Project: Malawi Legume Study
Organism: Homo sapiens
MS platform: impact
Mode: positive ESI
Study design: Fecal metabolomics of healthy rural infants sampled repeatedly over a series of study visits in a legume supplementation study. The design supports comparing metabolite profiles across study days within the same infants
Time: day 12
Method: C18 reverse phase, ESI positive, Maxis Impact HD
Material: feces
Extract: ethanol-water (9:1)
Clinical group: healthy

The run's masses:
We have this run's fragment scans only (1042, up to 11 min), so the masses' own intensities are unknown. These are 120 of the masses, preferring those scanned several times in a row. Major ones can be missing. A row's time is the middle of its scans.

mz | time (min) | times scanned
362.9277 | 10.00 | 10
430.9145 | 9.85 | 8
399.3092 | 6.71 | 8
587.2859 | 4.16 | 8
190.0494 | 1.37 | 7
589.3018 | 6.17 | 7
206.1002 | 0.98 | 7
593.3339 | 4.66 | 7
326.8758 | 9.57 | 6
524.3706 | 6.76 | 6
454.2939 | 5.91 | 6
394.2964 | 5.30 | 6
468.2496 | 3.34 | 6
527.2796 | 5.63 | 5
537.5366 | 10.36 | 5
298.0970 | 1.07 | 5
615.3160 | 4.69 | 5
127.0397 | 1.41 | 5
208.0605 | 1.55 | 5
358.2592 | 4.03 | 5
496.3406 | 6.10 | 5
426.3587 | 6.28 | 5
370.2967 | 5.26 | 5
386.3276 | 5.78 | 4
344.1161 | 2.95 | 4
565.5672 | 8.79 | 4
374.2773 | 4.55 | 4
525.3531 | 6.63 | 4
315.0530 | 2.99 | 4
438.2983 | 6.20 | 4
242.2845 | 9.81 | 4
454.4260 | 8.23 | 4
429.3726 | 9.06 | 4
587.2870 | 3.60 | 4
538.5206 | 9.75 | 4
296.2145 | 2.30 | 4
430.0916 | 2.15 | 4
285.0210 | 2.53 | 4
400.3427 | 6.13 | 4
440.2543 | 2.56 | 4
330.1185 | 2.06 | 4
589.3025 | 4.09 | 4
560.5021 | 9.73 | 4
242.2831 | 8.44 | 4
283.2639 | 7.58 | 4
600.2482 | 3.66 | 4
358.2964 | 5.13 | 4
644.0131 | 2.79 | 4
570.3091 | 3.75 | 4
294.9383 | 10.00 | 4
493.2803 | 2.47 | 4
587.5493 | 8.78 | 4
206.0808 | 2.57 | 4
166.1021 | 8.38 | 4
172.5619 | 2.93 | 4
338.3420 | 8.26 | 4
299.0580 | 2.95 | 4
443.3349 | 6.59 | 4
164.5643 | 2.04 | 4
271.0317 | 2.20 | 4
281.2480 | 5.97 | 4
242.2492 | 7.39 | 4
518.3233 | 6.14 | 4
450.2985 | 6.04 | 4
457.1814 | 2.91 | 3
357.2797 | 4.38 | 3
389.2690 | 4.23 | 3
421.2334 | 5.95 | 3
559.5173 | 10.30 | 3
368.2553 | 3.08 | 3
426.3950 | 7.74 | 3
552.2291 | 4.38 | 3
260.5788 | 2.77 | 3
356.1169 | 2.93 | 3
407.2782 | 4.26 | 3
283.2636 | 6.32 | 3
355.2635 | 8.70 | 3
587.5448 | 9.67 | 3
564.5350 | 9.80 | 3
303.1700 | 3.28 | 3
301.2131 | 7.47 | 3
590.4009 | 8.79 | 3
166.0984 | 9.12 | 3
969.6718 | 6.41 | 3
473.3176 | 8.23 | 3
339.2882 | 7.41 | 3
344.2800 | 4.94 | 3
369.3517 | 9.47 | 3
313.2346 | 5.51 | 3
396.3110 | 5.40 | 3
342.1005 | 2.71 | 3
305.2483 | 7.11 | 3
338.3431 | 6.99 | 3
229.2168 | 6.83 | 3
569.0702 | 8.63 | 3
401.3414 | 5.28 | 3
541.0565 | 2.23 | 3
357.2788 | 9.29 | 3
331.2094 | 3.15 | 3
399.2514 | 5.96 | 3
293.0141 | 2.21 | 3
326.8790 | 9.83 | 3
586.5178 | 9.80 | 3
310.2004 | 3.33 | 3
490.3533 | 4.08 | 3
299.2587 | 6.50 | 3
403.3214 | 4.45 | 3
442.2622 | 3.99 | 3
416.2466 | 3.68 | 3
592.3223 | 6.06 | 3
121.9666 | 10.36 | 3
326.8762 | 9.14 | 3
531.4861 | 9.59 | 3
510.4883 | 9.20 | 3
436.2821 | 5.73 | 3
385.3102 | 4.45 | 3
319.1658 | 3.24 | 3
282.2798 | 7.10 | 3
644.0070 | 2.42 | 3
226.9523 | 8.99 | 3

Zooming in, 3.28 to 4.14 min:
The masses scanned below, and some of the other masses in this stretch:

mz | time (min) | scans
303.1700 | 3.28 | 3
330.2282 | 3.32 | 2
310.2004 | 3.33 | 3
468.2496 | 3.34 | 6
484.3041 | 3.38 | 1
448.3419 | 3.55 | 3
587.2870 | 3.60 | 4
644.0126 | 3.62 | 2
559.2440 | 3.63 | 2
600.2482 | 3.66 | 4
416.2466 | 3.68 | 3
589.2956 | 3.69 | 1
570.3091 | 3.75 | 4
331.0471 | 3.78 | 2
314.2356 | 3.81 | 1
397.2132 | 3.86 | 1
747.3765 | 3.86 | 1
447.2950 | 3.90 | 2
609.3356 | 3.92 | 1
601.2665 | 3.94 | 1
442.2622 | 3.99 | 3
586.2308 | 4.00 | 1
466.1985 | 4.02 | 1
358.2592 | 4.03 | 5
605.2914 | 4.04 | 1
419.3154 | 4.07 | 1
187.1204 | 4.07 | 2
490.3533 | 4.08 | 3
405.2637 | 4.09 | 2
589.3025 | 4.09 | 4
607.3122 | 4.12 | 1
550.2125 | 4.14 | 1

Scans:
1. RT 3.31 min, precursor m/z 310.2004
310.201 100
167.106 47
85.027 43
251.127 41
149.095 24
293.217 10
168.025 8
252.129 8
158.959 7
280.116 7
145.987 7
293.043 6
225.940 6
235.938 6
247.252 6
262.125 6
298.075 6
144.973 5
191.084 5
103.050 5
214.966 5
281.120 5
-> Tentative composition C17H28NO4+.
Peak assignments: 310.201: precursor | 251.127: C14H19O4+ (C3H9N lost) | 167.106: C10H15O2+ | 149.095: C10H13O+ | 85.027: C4H5O2+

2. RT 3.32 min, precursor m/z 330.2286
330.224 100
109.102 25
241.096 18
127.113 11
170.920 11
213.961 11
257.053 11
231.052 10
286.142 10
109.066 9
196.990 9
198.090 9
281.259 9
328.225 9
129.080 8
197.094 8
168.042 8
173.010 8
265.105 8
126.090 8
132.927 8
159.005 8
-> By mass alone: 127.113 C8H15O+, 109.102 C8H13+, 109.066 C7H9O+. No confident formula. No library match.

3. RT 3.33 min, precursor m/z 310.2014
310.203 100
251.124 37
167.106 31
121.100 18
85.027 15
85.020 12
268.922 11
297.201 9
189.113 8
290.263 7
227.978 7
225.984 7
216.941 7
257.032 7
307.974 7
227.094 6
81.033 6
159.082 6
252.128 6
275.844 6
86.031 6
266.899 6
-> Tentative composition C17H28NO4+.

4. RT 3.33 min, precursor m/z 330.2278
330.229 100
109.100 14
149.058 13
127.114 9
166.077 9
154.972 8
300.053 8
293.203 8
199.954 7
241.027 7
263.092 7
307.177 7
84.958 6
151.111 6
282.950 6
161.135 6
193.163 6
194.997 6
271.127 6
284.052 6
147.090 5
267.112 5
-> Tentative composition C17H32NO5+.

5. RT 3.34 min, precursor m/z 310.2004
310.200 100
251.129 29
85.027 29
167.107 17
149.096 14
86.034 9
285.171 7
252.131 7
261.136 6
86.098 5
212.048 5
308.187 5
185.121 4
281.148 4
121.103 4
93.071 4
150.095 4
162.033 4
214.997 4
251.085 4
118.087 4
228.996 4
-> Tentative composition C17H28NO4+. Class: Fatty Acyls.
Peak assignments: 310.200: precursor | 251.129: C14H19O4+ (C3H9N lost) | 167.107: C10H15O2+ | 149.096: C10H13O+ | 121.103: C9H13+ | 118.087: C5H12NO2+ | 93.071: C7H9+ | 86.098: C5H12N+ | 85.027: C4H5O2+

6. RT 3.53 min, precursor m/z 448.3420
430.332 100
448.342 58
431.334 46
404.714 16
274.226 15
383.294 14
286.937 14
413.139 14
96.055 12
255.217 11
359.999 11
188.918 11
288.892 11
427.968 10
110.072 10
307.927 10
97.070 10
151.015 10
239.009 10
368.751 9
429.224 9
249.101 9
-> Tentative composition C27H46NO4+.

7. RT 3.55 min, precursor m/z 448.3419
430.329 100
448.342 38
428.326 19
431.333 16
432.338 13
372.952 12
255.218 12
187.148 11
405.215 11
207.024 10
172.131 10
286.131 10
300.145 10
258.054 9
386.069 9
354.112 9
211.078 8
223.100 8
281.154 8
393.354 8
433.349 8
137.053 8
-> Tentative composition C27H46NO4+. Class: Steroids and steroid derivatives.
Peak assignments: 448.342: precursor | 430.329: C27H44NO3+ (H2O lost) | 187.148: C14H19+

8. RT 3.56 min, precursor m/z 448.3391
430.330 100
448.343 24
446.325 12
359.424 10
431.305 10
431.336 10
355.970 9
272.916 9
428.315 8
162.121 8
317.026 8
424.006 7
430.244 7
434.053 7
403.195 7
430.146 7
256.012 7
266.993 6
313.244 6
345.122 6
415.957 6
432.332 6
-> Composition C27H46NO4+; not identified further. A better scan would help confirm this.
Peak assignments: 448.343: precursor | 430.330: C27H44NO3+ (H2O lost)

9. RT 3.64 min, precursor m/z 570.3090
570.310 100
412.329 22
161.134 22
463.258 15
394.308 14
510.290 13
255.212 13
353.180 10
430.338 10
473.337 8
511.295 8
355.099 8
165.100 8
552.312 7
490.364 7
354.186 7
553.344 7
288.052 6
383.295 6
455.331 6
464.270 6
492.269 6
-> Composition C29H48NO8S+; not identified further. A better scan would help confirm this.

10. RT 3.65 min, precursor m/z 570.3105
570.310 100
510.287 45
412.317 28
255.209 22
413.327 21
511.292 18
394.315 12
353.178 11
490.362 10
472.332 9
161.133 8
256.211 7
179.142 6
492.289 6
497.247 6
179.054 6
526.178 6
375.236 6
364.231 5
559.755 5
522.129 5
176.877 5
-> Tentative composition C29H48NO8S+. A better scan would help confirm this.
Peak assignments: 570.310: precursor | 510.287: C27H44NO6S+ (C2H4O2 lost) | 353.178: C19H29O4S+ | 255.209: C19H27+ | 179.142: C12H19O+ | 161.133: C12H17+

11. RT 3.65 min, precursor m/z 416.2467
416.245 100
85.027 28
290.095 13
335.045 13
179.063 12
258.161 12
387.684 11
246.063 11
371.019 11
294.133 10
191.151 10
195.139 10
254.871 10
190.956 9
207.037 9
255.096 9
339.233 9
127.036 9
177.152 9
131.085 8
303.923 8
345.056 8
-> Tentative composition C24H34NO5+. A better scan would help confirm this.

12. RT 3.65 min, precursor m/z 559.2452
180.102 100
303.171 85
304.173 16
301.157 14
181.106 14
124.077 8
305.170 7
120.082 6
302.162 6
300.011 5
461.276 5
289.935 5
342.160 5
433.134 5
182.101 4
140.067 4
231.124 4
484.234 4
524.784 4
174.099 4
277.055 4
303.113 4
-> By mass alone: 124.077 C7H10NO+, 120.082 C8H10N+. No confident formula. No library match.

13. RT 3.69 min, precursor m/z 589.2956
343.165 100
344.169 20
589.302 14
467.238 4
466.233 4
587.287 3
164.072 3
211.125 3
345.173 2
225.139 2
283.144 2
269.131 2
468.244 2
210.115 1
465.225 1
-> C33H39N4O6+; most likely C33H38N4O6 as [M+H]+. No structure assigned. Class: Tetrapyrroles and derivatives. What was isolated is the M+2 isotope of that ion.

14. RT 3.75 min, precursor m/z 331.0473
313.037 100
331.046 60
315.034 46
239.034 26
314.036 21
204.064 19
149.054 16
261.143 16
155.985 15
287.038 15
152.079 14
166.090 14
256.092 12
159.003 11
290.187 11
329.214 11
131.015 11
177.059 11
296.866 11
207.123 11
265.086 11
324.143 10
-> Precursor loses H2O to 313.037. No confident formula. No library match.

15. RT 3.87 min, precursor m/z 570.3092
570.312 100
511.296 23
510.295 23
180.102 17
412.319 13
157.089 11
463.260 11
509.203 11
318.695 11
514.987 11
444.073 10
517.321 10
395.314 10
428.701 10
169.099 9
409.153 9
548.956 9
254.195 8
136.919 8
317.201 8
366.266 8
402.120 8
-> Tentative composition C29H48NO8S+. A better scan would help confirm this.

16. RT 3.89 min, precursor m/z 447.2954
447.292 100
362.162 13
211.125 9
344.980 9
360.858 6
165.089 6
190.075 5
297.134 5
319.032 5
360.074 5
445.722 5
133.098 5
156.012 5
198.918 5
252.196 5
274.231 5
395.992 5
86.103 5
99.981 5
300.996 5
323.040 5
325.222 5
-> Tentative composition C21H44NaO8+. This ion alone may not settle the call.

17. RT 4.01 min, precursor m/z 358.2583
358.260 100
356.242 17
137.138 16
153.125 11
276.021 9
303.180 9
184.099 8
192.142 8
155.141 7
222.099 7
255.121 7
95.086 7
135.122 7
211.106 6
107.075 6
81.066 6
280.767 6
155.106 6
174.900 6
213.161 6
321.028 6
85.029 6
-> Tentative composition C19H36NO5+. A better scan would help confirm this.

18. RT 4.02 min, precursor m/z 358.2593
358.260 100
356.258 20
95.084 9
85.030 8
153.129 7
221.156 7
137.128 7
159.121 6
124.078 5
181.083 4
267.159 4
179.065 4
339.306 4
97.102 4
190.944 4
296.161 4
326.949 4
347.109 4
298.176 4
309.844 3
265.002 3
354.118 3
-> Tentative composition C19H36NO5+. A better scan would help confirm this.

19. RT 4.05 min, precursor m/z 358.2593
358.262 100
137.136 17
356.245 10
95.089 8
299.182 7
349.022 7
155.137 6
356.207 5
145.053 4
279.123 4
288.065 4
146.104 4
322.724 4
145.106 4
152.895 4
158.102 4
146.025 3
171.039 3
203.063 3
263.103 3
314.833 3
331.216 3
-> Tentative composition C19H36NO5+. A better scan would help confirm this.

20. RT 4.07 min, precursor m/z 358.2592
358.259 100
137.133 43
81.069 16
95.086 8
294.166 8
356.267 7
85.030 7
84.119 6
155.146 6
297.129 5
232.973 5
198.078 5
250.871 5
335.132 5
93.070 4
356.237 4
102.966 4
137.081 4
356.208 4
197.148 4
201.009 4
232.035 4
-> Tentative composition C19H36NO5+.
Peak assignments: 358.259: precursor | 137.133: C10H17+ | 137.081: C5H13O4+ | 95.086: C7H11+ | 93.070: C7H9+ | 81.069: C6H9+

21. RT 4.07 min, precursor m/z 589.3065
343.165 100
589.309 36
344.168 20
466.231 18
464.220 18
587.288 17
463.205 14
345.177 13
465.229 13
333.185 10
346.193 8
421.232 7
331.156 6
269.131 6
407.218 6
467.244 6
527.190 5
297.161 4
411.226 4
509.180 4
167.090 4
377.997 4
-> [M+H]+ of C33H40N4O6; best candidate, uncertain: C=CC1=C(C)C(CC2=NC(=Cc3[nH]c(CC4NC(=O)C(C)=C4CC)c(C)c3CCC(=O)O)C(CCC(=O)O)=C2C)NC1=O. Class: Tetrapyrroles and derivatives. A better scan would help confirm this.
Structure candidates for C33H40N4O6 [M+H]+, most likely first: C=CC1=C(C)C(CC2=NC(=Cc3[nH]c(CC4NC(=O)C(C)=C4CC)c(C)c3CCC(=O)O)C(CCC(=O)O)=C2C)NC1=O, p=0.57 | something else, p=0.43
Peak assignments: 589.309: precursor | 466.231: C26H32N3O5+ | 465.229: C28H33O6+ | 463.205: C30H27N2O3+ | 421.232: C22H33N2O6+ | 407.218: C21H31N2O6+ | 346.193: C22H24N3O+ | 345.177: C14H25N4O6+ | 343.165: C19H23N2O4+ | 333.185: C23H25O2+ | 297.161: C18H21N2O2+ | 269.131: C21H17+

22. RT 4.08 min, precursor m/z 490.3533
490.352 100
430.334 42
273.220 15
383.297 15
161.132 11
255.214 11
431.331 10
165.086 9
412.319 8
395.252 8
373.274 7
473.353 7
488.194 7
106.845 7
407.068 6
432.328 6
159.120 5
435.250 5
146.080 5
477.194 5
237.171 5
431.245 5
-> Tentative composition C29H48NO5+.

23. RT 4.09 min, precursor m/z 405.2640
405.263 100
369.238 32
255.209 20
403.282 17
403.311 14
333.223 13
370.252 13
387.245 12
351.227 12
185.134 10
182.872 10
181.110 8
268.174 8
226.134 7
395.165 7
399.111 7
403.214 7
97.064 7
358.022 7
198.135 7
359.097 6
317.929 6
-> Tentative composition C24H37O5+.

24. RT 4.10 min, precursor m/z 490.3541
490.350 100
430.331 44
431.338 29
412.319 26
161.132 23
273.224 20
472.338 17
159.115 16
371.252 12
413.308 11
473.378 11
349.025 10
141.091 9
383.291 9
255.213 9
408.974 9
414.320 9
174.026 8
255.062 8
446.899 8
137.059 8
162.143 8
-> Tentative composition C29H48NO5+.

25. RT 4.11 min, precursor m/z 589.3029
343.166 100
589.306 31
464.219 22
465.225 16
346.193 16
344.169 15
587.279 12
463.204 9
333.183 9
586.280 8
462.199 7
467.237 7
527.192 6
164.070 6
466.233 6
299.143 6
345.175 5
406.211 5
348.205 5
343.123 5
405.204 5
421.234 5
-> [M+H]+ of C33H40N4O6; best candidate, uncertain: C=CC1=C(C)C(CC2=NC(=Cc3[nH]c(CC4NC(=O)C(C)=C4CC)c(C)c3CCC(=O)O)C(CCC(=O)O)=C2C)NC1=O.
Structure candidates for C33H40N4O6 [M+H]+, most likely first: C=CC1=C(C)C(CC2=NC(=Cc3[nH]c(CC4NC(=O)C(C)=C4CC)c(C)c3CCC(=O)O)C(CCC(=O)O)=C2C)NC1=O, p=0.52 | something else, p=0.48
Peak assignments: 589.306: precursor | 467.237: C30H31N2O3+ | 466.233: C26H32N3O5+ | 465.225: C28H33O6+ | 463.204: C30H27N2O3+ | 462.199: C26H28N3O5+ | 406.211: C24H28N3O3+ | 346.193: C22H24N3O+ | 343.166: C19H23N2O4+ | 299.143: C22H19O+ | 164.070: C9H10NO2+

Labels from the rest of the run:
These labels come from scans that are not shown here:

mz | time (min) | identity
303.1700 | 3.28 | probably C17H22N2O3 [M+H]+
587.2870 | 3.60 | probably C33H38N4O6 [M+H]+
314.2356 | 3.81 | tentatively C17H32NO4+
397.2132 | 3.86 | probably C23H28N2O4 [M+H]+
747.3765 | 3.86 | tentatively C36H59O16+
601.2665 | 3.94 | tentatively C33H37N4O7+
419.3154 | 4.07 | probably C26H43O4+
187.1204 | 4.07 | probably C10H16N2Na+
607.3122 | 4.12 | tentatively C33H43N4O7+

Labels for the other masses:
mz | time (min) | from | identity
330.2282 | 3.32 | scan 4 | tentatively C17H32NO5+
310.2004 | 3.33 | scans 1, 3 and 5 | tentatively C17H28NO4+
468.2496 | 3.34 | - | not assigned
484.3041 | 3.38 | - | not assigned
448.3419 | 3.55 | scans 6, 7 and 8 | tentatively C27H46NO4+
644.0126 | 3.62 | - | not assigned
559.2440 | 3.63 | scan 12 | not assigned
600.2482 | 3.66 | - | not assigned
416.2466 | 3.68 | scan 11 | tentatively C24H34NO5+
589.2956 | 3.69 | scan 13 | perhaps an isotope peak of C33H39N4O6+
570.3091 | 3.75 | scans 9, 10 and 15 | probably C29H48NO8S+
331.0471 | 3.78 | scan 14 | not assigned
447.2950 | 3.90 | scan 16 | tentatively C21H44NaO8+
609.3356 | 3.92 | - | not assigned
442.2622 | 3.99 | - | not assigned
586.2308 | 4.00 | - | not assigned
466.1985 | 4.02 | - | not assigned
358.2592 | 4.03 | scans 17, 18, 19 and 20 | tentatively C19H36NO5+
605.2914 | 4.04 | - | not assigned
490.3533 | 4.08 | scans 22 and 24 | tentatively C29H48NO5+
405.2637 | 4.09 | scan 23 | tentatively C24H37O5+
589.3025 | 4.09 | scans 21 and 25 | tentatively C=CC1=C(C)C(CC2=NC(=Cc3[nH]c(CC4NC(=O)C(C)=C4CC)c(C)c3CCC(=O)O)C(CCC(=O)O)=C2C)NC1=O, C33H40N4O6 [M+H]+
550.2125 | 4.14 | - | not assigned